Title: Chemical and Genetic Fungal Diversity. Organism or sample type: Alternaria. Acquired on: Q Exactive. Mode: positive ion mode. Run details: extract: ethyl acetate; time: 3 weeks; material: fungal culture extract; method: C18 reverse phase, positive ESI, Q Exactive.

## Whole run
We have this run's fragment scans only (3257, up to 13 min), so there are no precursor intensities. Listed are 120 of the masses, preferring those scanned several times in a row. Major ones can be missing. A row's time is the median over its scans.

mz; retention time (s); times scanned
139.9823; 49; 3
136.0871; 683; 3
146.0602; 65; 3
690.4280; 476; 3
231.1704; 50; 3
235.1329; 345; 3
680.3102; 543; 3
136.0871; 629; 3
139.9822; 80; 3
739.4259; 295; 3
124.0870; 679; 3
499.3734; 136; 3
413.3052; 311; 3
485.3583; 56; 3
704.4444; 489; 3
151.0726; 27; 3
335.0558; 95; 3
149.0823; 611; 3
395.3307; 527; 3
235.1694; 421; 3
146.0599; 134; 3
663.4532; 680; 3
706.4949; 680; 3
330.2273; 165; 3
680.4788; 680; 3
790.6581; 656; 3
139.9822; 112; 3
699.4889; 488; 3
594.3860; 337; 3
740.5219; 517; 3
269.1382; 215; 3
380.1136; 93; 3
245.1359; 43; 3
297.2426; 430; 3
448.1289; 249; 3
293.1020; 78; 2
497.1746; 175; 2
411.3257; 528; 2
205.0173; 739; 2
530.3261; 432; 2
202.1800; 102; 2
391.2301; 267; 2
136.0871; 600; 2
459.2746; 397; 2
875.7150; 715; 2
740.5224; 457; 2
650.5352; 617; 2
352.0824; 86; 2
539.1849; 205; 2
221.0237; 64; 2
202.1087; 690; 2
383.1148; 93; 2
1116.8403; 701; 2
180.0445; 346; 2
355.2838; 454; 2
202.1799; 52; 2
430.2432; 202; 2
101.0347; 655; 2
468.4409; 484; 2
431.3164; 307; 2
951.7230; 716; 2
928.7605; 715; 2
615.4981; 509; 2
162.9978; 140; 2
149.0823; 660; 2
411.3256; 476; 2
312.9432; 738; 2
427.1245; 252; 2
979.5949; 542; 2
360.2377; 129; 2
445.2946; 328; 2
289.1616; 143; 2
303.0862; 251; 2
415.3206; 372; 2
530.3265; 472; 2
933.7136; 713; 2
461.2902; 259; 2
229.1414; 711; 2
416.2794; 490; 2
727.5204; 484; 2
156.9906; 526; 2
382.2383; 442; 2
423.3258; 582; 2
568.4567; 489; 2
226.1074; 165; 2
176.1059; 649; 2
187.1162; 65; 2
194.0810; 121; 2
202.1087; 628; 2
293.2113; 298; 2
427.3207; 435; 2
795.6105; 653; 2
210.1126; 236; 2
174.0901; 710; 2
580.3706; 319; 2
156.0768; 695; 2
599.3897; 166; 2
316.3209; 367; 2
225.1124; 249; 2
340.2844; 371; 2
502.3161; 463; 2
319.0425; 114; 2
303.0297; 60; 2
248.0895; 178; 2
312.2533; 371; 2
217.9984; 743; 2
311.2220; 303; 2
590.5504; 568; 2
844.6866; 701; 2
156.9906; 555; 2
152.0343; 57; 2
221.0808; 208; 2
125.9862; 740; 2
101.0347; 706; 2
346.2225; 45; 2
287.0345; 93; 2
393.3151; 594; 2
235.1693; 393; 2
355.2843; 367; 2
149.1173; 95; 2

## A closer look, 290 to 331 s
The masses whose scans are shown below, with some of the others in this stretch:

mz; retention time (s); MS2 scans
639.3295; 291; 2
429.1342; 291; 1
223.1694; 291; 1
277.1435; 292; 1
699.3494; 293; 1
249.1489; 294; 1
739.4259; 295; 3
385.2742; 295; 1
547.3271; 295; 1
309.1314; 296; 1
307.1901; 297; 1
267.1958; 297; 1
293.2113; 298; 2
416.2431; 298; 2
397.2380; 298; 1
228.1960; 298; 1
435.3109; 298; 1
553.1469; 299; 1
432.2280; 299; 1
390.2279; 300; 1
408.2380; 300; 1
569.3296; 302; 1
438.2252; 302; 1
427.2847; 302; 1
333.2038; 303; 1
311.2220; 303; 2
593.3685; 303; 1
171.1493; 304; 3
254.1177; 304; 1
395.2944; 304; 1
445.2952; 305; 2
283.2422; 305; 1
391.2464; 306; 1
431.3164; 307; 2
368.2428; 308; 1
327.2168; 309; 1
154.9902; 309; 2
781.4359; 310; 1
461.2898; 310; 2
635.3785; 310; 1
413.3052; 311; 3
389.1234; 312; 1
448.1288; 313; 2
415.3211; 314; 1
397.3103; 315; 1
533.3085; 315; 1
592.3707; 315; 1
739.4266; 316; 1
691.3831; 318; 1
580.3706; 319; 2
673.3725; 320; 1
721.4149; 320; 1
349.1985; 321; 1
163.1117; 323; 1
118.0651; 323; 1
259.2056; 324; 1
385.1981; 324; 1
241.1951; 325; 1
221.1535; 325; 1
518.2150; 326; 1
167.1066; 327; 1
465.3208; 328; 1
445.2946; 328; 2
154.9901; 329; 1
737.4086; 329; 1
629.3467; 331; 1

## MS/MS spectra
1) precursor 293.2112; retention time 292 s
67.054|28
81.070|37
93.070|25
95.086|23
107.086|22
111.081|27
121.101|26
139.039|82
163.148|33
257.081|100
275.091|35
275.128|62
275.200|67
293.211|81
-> The ion is C18H29O3+.
Fragment ions:
- 67.054 C5H7+
- 81.070 C6H9+
- 93.070 C7H9+
- 95.086 C7H11+
- 107.086 C8H11+
- 111.081 C7H11O+
- 121.101 C9H13+
- 139.039 C7H7O3+
- 163.148 C12H19+
- 275.200 C18H27O2+ (loss of H2O)
- 293.211 C18H29O3+ (precursor)

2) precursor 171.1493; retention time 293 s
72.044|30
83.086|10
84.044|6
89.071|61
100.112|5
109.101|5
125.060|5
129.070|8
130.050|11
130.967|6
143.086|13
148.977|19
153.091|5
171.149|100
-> C9H19N2O+; most likely C9H18N2O as [M+H]+. No structure assigned.
Fragment ions:
- 72.044 C3H6NO+ (loss of C6H13N)
- 83.086 C6H11+ (loss of C3H8N2O)
- 84.044 C4H6NO+ (loss of C5H13N)
- 89.071 C3H9N2O+ (loss of C6H10)
- 100.112 C6H14N+ (loss of C3H5NO)
- 109.101 C8H13+ (loss of CH6N2O)
- 171.149 C9H19N2O+ (precursor)

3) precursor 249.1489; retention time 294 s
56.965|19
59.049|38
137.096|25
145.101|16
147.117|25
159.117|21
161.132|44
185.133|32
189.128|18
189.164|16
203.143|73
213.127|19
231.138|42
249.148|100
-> C15H21O3+; most likely C15H20O3 as [M+H]+. No structure assigned. Class: Prenol lipids.
Fragment ions:
- 59.049 C3H7O+
- 137.096 C9H13O+
- 145.101 C11H13+
- 147.117 C11H15+
- 159.117 C12H15+ (loss of C3H6O3)
- 161.132 C12H17+ (loss of C3H4O3)
- 185.133 C14H17+ (loss of CH2O2 + H2O)
- 189.128 C13H17O+ (loss of C2H4O2)
- 203.143 C14H19O+ (loss of CH2O2)
- 213.127 C15H17O+ (loss of 2 H2O)
- 231.138 C15H19O2+ (loss of H2O)
- 249.148 C15H21O3+ (precursor)

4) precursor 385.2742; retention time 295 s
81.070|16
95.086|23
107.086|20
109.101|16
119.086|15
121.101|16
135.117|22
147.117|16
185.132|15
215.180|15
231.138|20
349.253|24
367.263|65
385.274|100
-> The ion is C25H37O3+.
Fragment ions:
- 81.070 C6H9+
- 95.086 C7H11+
- 107.086 C8H11+
- 109.101 C8H13+
- 119.086 C9H11+
- 121.101 C9H13+
- 135.117 C10H15+
- 147.117 C11H15+
- 185.132 C14H17+
- 215.180 C16H23+
- 231.138 C15H19O2+
- 349.253 C25H33O+ (loss of 2 H2O)
- 367.263 C25H35O2+ (loss of H2O)
- 385.274 C25H37O3+ (precursor)

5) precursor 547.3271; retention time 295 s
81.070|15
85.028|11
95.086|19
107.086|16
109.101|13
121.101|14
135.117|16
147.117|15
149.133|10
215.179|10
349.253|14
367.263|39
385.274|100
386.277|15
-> C31H47O8+; most likely C31H46O8 as [M+H]+. No structure assigned.
Fragment ions:
- 81.070 C6H9+
- 85.028 C4H5O2+
- 95.086 C7H11+
- 107.086 C8H11+
- 109.101 C8H13+
- 121.101 C9H13+
- 135.117 C10H15+
- 147.117 C11H15+
- 149.133 C11H17+
- 215.179 C16H23+
- 349.253 C25H33O+
- 367.263 C25H35O2+
- 385.274 C25H37O3+

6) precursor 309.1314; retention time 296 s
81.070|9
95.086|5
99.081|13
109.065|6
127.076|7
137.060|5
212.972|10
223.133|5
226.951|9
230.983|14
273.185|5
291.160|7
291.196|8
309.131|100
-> Tentative composition C14H22NaO6+. A better scan would help confirm this.
Chance of each structure for C14H22O6 [M+Na]+:
- 0.11 (6-acetyloxy-3,6-dimethyl-2,7-dioxooctan-3-yl) acetate, CC(=O)OC(C)(CCC(C)(OC(C)=O)C(C)=O)C(C)=O
- 0.89 not listed
Fragment ions:
- 81.070 C6H9+
- 95.086 C7H11+
- 99.081 C6H11O+
- 109.065 C7H9O+
- 127.076 C7H11O2+
- 137.060 C8H9O2+
- 223.133 C13H19O3+ (loss of CH3NaO3)
- 309.131 C14H22NaO6+ (precursor)

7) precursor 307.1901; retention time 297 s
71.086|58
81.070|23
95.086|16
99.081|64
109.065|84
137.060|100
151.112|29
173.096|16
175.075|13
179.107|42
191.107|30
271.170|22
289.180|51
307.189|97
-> The ion is C18H27O4+.
Fragment ions:
- 71.086 C5H11+
- 81.070 C6H9+
- 95.086 C7H11+
- 99.081 C6H11O+
- 109.065 C7H9O+
- 137.060 C8H9O2+
- 151.112 C10H15O+
- 173.096 C12H13O+
- 175.075 C11H11O2+
- 179.107 C11H15O2+
- 191.107 C12H15O2+
- 271.170 C18H23O2+ (loss of 2 H2O)
- 289.180 C18H25O3+ (loss of H2O)
- 307.189 C18H27O4+ (precursor)

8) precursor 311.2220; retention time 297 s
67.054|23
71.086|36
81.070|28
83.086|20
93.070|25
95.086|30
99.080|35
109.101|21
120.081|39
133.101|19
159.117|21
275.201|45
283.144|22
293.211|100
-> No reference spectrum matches. Formula: undetermined. Mass differences fit H2O to 293.211, 2 H2O to 275.201. Fragments with one fitting formula: 133.101 C10H13+, 120.081 C8H10N+, 109.101 C8H13+, 99.080 C6H11O+, 95.086 C7H11+, 93.070 C7H9+, 83.086 C6H11+, 81.070 C6H9+, 71.086 C5H11+, 67.054 C5H7+.

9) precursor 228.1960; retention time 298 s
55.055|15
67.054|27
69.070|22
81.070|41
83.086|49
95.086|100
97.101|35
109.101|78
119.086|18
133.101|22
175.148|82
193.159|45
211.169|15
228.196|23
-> The ion is C13H26NO2+. Class: Fatty Acyls.
Fragment ions:
- 55.055 C4H7+
- 67.054 C5H7+
- 69.070 C5H9+
- 81.070 C6H9+
- 83.086 C6H11+
- 95.086 C7H11+
- 97.101 C7H13+
- 109.101 C8H13+
- 119.086 C9H11+
- 133.101 C10H13+
- 175.148 C13H19+ (loss of 2 H2O + NH3)
- 193.159 C13H21O+ (loss of H2O + NH3)
- 211.169 C13H23O2+ (loss of NH3)
- 228.196 C13H26NO2+ (precursor)

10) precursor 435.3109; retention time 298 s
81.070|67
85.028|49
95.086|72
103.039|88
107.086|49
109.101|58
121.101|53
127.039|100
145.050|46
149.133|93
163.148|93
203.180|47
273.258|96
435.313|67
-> The ion is C26H43O5+. Class: Prenol lipids.
Fragment ions:
- 81.070 C6H9+
- 85.028 C4H5O2+
- 95.086 C7H11+
- 103.039 C4H7O3+
- 107.086 C8H11+
- 109.101 C8H13+
- 121.101 C9H13+
- 127.039 C6H7O3+
- 145.050 C6H9O4+
- 149.133 C11H17+
- 163.148 C12H19+
- 203.180 C15H23+
- 273.258 C20H33+
- 435.313 C26H43O5+ (precursor)

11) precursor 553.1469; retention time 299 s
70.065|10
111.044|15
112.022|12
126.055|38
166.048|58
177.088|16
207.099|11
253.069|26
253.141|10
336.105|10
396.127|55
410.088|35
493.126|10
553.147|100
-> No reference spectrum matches. Formula: undetermined. Mass differences fit C2H4O2 to 493.126. Fragments with one fitting formula: 126.055 C6H8NO2+, 111.044 C6H7O2+, 70.065 C4H8N+.

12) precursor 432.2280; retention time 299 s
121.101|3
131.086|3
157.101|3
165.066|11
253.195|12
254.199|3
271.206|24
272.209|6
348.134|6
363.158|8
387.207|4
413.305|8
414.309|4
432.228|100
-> The ion is C26H30N3O3+.
Fragment ions:
- 121.101 C9H13+
- 131.086 C10H11+
- 157.101 C12H13+
- 165.066 C8H9N2O2+
- 253.195 C19H25+
- 348.134 C20H18N3O3+ (loss of C6H12)
- 363.158 C21H21N3O3+•
- 387.207 C25H27N2O2+ (loss of CH3NO)
- 432.228 C26H30N3O3+ (precursor)

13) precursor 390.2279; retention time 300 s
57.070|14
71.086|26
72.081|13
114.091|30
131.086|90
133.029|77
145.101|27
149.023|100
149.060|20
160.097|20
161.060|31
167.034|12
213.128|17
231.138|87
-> The ion is C22H32NO5+. Class: Naphthofurans.
Fragment ions:
- 57.070 C4H9+
- 71.086 C5H11+
- 72.081 C4H10N+
- 114.091 C6H12NO+
- 131.086 C10H11+
- 133.029 C8H5O2+
- 145.101 C11H13+
- 149.023 C8H5O3+
- 149.060 C9H9O2+
- 160.097 C7H14NO3+
- 161.060 C10H9O2+
- 167.034 C8H7O4+
- 213.128 C15H17O+
- 231.138 C15H19O2+

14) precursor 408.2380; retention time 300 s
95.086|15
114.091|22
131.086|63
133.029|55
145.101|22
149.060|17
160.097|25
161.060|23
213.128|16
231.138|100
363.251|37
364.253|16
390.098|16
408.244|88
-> C22H34NO6+; most likely C22H33NO6 as [M+H]+. No structure assigned. Class: Naphthofurans.
Chance of each structure for C22H33NO6 [M+H]+:
- 0.45 Berkedrimane B, CC(=O)NC(C(=O)OC1CCC(C)(C)C2CC=C3C(=O)OCC3(O)C12C)C(C)C
- 0.08 Minioluteumide D, CC(=O)NC(C(=O)OC1CCC(C)(C)C2CC(O)C3=C(COC3=O)C12C)C(C)C
- 0.47 not listed
Fragment ions:
- 95.086 C7H11+
- 114.091 C6H12NO+
- 131.086 C10H11+
- 133.029 C8H5O2+
- 145.101 C11H13+
- 149.060 C9H9O2+
- 160.097 C7H14NO3+
- 161.060 C10H9O2+
- 213.128 C15H17O+
- 231.138 C15H19O2+

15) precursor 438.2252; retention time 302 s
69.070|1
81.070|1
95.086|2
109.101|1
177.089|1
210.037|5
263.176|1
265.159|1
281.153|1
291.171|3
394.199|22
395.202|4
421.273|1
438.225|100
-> C24H33NNaO5+; most likely C24H33NO5 as [M+Na]+. No structure assigned.
Fragment ions:
- 69.070 C5H9+
- 81.070 C6H9+
- 95.086 C7H11+
- 109.101 C8H13+
- 177.089 C9H14NaO2+
- 210.037 C7H9NNaO5+
- 265.159 C19H21O+
- 281.153 C19H21O2+
- 394.199 C22H29NNaO4+ (loss of C2H4O)
- 438.225 C24H33NNaO5+ (precursor)

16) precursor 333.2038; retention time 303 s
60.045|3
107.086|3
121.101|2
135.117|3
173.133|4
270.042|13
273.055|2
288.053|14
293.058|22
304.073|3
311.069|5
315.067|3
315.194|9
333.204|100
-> Tentative composition C18H30NaO4+. A better scan would help confirm this.

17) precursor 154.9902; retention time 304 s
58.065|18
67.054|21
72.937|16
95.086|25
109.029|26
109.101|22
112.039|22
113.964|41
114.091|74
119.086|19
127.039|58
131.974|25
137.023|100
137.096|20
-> Reads as iron adduct ion (FeC4H7N2O+). A better scan would help confirm this.

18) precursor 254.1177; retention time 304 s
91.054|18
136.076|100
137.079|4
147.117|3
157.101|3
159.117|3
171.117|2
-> Tentative composition C16H16NO2+.
Fragment ions:
- 91.054 C7H7+
- 136.076 C8H10NO+

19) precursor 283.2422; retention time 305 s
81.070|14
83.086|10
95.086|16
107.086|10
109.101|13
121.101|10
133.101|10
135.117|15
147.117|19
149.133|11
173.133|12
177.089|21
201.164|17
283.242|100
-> Tentative composition C21H31+.
Fragment ions:
- 81.070 C6H9+
- 83.086 C6H11+
- 95.086 C7H11+
- 107.086 C8H11+
- 109.101 C8H13+
- 121.101 C9H13+
- 133.101 C10H13+
- 135.117 C10H15+
- 147.117 C11H15+
- 149.133 C11H17+
- 173.133 C13H17+
- 201.164 C15H21+ (loss of C6H10)
- 283.242 C21H31+ (precursor)

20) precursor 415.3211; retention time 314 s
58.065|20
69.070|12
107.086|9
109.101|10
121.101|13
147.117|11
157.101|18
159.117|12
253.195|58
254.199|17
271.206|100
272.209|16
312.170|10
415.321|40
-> [M+H]+ of C27H42O3; best candidate, uncertain: diosgenin, CC1CCC2(OC1)OC1CC3C4CC=C5CC(O)CCC5(C)C4CCC3(C)C1C2C.
Chance of each structure for C27H42O3 [M+H]+:
- 0.51 diosgenin, CC1CCC2(OC1)OC1CC3C4CC=C5CC(O)CCC5(C)C4CCC3(C)C1C2C
- 0.05 CC1CCC2(OC1)OC1CC3C4CC(O)C5CC=CCC5(C)C4CCC3(C)C1C2C
- 0.04 Pseudodiosgenin, CC1=C(CCC(C)CO)OC2CC3C4CC=C5CC(O)CCC5(C)C4CCC3(C)C12
- 0.40 not listed
Fragment ions:
- 69.070 C5H9+
- 107.086 C8H11+
- 109.101 C8H13+
- 121.101 C9H13+
- 147.117 C11H15+
- 157.101 C12H13+
- 159.117 C12H15+
- 253.195 C19H25+
- 271.206 C19H27O+
- 415.321 C27H43O3+ (precursor)

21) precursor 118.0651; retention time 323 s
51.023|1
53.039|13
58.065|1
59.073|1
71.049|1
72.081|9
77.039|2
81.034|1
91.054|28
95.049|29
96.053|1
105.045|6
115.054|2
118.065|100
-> The ion is C8H8N+.

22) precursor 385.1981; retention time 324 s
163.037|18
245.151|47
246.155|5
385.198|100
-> C21H30NaO5+; most likely C21H30O5 as [M+Na]+. No structure assigned.
Chance of each structure for C21H30O5 [M+Na]+:
- 0.06 Talarolutin A, CC1CC(=O)C2=C(O1)OC1(C)CCC3C(C)(C)C(O)CC(=O)C3(C)C1C2
- 0.04 CC1CC(=O)C2=C(O1)OC1(C)CCC3(O)C(C)(C)CCC(=O)C3(C)C1C2
- 0.90 not listed
Fragment ions:
- 163.037 C7H8NaO3+
- 245.151 C14H22NaO2+
- 385.198 C21H30NaO5+ (precursor)

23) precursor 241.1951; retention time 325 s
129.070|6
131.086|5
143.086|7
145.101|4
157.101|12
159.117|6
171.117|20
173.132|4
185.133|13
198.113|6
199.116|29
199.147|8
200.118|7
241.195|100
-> The ion is C18H25+.
Chance of each structure for C18H24 [M+H]+:
- 0.07 octadeca-1,3,5,7,9,11,13-heptaene, C=CC=CC=CC=CC=CC=CC=CCCCC
- 0.93 not listed
Fragment ions:
- 129.070 C10H9+
- 131.086 C10H11+
- 143.086 C11H11+ (loss of C7H14)
- 145.101 C11H13+ (loss of C7H12)
- 157.101 C12H13+ (loss of C6H12)
- 159.117 C12H15+ (loss of C6H10)
- 171.117 C13H15+ (loss of C5H10)
- 173.132 C13H17+ (loss of C5H8)
- 185.133 C14H17+ (loss of C4H8)
- 241.195 C18H25+ (precursor)

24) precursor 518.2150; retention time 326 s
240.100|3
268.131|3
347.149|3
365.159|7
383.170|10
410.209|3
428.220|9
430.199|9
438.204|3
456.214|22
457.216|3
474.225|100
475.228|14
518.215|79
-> C28H33NNaO7+; most likely C28H33NO7 as [M+Na]+. No structure assigned. Class: Cytochalasans.
Fragment ions:
- 365.159 C19H25O7+
- 428.220 C26H31NNaO3+ (loss of C2H2O4)
- 430.199 C25H29NNaO4+ (loss of C3H4O3)
- 456.214 C27H31NNaO4+ (loss of CH2O3)
- 474.225 C27H33NNaO5+ (loss of CO2)
- 518.215 C28H33NNaO7+ (precursor)

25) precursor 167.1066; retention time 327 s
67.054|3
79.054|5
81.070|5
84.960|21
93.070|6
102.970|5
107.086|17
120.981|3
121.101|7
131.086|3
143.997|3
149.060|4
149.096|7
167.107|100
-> The ion is C10H15O2+.
Fragment ions:
- 67.054 C5H7+
- 79.054 C6H7+ (loss of C4H8O2)
- 81.070 C6H9+ (loss of C4H6O2)
- 93.070 C7H9+ (loss of C3H6O2)
- 107.086 C8H11+ (loss of C2H4O2)
- 121.101 C9H13+ (loss of CH2O2)
- 131.086 C10H11+ (loss of 2 H2O)
- 149.096 C10H13O+ (loss of H2O)
- 167.107 C10H15O2+ (precursor)

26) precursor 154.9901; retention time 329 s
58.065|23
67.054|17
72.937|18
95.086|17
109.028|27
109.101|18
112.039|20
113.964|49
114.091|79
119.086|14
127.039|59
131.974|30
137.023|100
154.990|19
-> Reads as iron adduct ion (FeC4H7N2O+). A better scan would help confirm this.

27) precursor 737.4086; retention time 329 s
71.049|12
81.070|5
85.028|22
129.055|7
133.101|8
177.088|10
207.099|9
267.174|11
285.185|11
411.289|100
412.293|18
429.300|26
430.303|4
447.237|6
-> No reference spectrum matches. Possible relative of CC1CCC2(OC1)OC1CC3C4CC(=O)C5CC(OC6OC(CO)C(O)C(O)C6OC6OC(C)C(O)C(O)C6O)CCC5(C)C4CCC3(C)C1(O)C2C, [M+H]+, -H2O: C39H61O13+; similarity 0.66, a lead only. Formula: undetermined. Fragments with one fitting formula: 133.101 C10H13+, 129.055 C6H9O3+, 85.028 C4H5O2+, 81.070 C6H9+, 71.049 C4H7O+.

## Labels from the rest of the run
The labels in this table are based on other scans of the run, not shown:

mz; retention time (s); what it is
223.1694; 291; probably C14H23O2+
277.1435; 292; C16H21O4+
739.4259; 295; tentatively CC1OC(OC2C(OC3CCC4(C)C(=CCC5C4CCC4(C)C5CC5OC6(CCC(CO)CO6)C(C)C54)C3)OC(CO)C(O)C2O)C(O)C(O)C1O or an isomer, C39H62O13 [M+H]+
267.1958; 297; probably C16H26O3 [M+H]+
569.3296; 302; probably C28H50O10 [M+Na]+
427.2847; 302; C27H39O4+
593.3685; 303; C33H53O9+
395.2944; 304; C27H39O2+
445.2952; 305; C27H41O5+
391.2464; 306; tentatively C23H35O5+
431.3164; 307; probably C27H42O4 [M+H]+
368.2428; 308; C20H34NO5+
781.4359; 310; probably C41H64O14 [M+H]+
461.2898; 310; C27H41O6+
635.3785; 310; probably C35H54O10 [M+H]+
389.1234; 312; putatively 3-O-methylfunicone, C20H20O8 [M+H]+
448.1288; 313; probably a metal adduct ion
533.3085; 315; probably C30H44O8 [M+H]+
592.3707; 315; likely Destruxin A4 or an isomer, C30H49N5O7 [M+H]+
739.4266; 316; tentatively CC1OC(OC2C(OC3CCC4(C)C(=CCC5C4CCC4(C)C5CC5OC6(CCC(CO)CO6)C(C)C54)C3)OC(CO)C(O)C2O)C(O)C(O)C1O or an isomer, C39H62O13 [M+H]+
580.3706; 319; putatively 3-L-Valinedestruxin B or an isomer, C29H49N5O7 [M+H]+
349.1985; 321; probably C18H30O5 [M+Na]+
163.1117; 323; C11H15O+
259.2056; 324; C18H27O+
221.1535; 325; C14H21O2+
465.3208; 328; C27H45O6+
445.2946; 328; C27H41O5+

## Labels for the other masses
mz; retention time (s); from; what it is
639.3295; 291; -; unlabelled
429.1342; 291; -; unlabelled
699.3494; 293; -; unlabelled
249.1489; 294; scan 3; probably C15H20O3 [M+H]+
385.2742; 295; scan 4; C25H37O3+
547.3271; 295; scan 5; probably C31H46O8 [M+H]+
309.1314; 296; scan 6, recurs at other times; tentatively C14H22NaO6+ (perhaps background, or a peak's tail)
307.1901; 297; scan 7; C18H27O4+
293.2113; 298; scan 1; C18H29O3+
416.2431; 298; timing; probably [M+H]+ of the molecule that gives 438.2252 (C24H33NO5)
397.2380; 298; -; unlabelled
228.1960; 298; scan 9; C13H26NO2+
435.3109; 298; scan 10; C26H43O5+
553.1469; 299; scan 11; unlabelled
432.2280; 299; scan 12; C26H30N3O3+
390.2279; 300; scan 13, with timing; probably [M+H-H2O]+ of the molecule that gives 408.2380 (C22H33NO6)
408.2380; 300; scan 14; probably C22H33NO6 [M+H]+
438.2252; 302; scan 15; probably C24H33NO5 [M+Na]+
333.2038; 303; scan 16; tentatively C18H30NaO4+
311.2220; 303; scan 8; unlabelled
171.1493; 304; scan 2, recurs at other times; probably C9H18N2O [M+H]+ (perhaps background, or a peak's tail)
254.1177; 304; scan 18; tentatively C16H16NO2+
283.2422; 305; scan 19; tentatively C21H31+
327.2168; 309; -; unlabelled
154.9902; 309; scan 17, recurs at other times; probably an iron adduct ion (perhaps background, or a peak's tail)
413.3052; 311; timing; probably [M+H-H2O]+ of the molecule that gives 431.3164 (C27H42O4)
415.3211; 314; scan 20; tentatively diosgenin, C27H42O3 [M+H]+
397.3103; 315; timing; probably [M+H-H2O]+ of the molecule that gives 415.3211 (tentatively diosgenin)
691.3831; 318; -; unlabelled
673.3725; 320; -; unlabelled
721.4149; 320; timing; probably [M+H-H2O]+ of the molecule that gives 739.4266 (C39H62O13)
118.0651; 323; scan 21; probably C8H8N+
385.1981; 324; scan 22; probably C21H30O5 [M+Na]+
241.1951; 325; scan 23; C18H25+
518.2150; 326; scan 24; probably C28H33NO7 [M+Na]+
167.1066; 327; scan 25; C10H15O2+
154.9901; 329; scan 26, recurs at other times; probably an iron adduct ion (perhaps background, or a peak's tail)
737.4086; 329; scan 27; unlabelled
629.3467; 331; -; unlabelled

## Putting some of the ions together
- At 300 s, 2 masses probably come from one molecule, C22H33NO6: 408.2380 [M+H]+ and 390.2279 [M+H-H2O]+.
- At 302 s, 2 masses probably come from one molecule, C24H33NO5: 438.2252 [M+Na]+ and 416.2431 [M+H]+.
- At 307 s, 2 masses probably come from one molecule, C27H42O4: 431.3164 [M+H]+ and 413.3052 [M+H-H2O]+.
- At 314 s, 2 masses probably come from one molecule, tentatively diosgenin (C27H42O3): 415.3211 [M+H]+ and 397.3103 [M+H-H2O]+.
- At 316 s, 2 masses probably come from one molecule, tentatively CC1OC(OC2C(OC3CCC4(C)C(=CCC5C4CCC4(C)C5CC5OC6(CCC(CO)CO6)C(C)C54)C3)OC(CO)C(O)C2O)C(O)C(O)C1O or an isomer (C39H62O13): 739.4266 [M+H]+ and 721.4149 [M+H-H2O]+.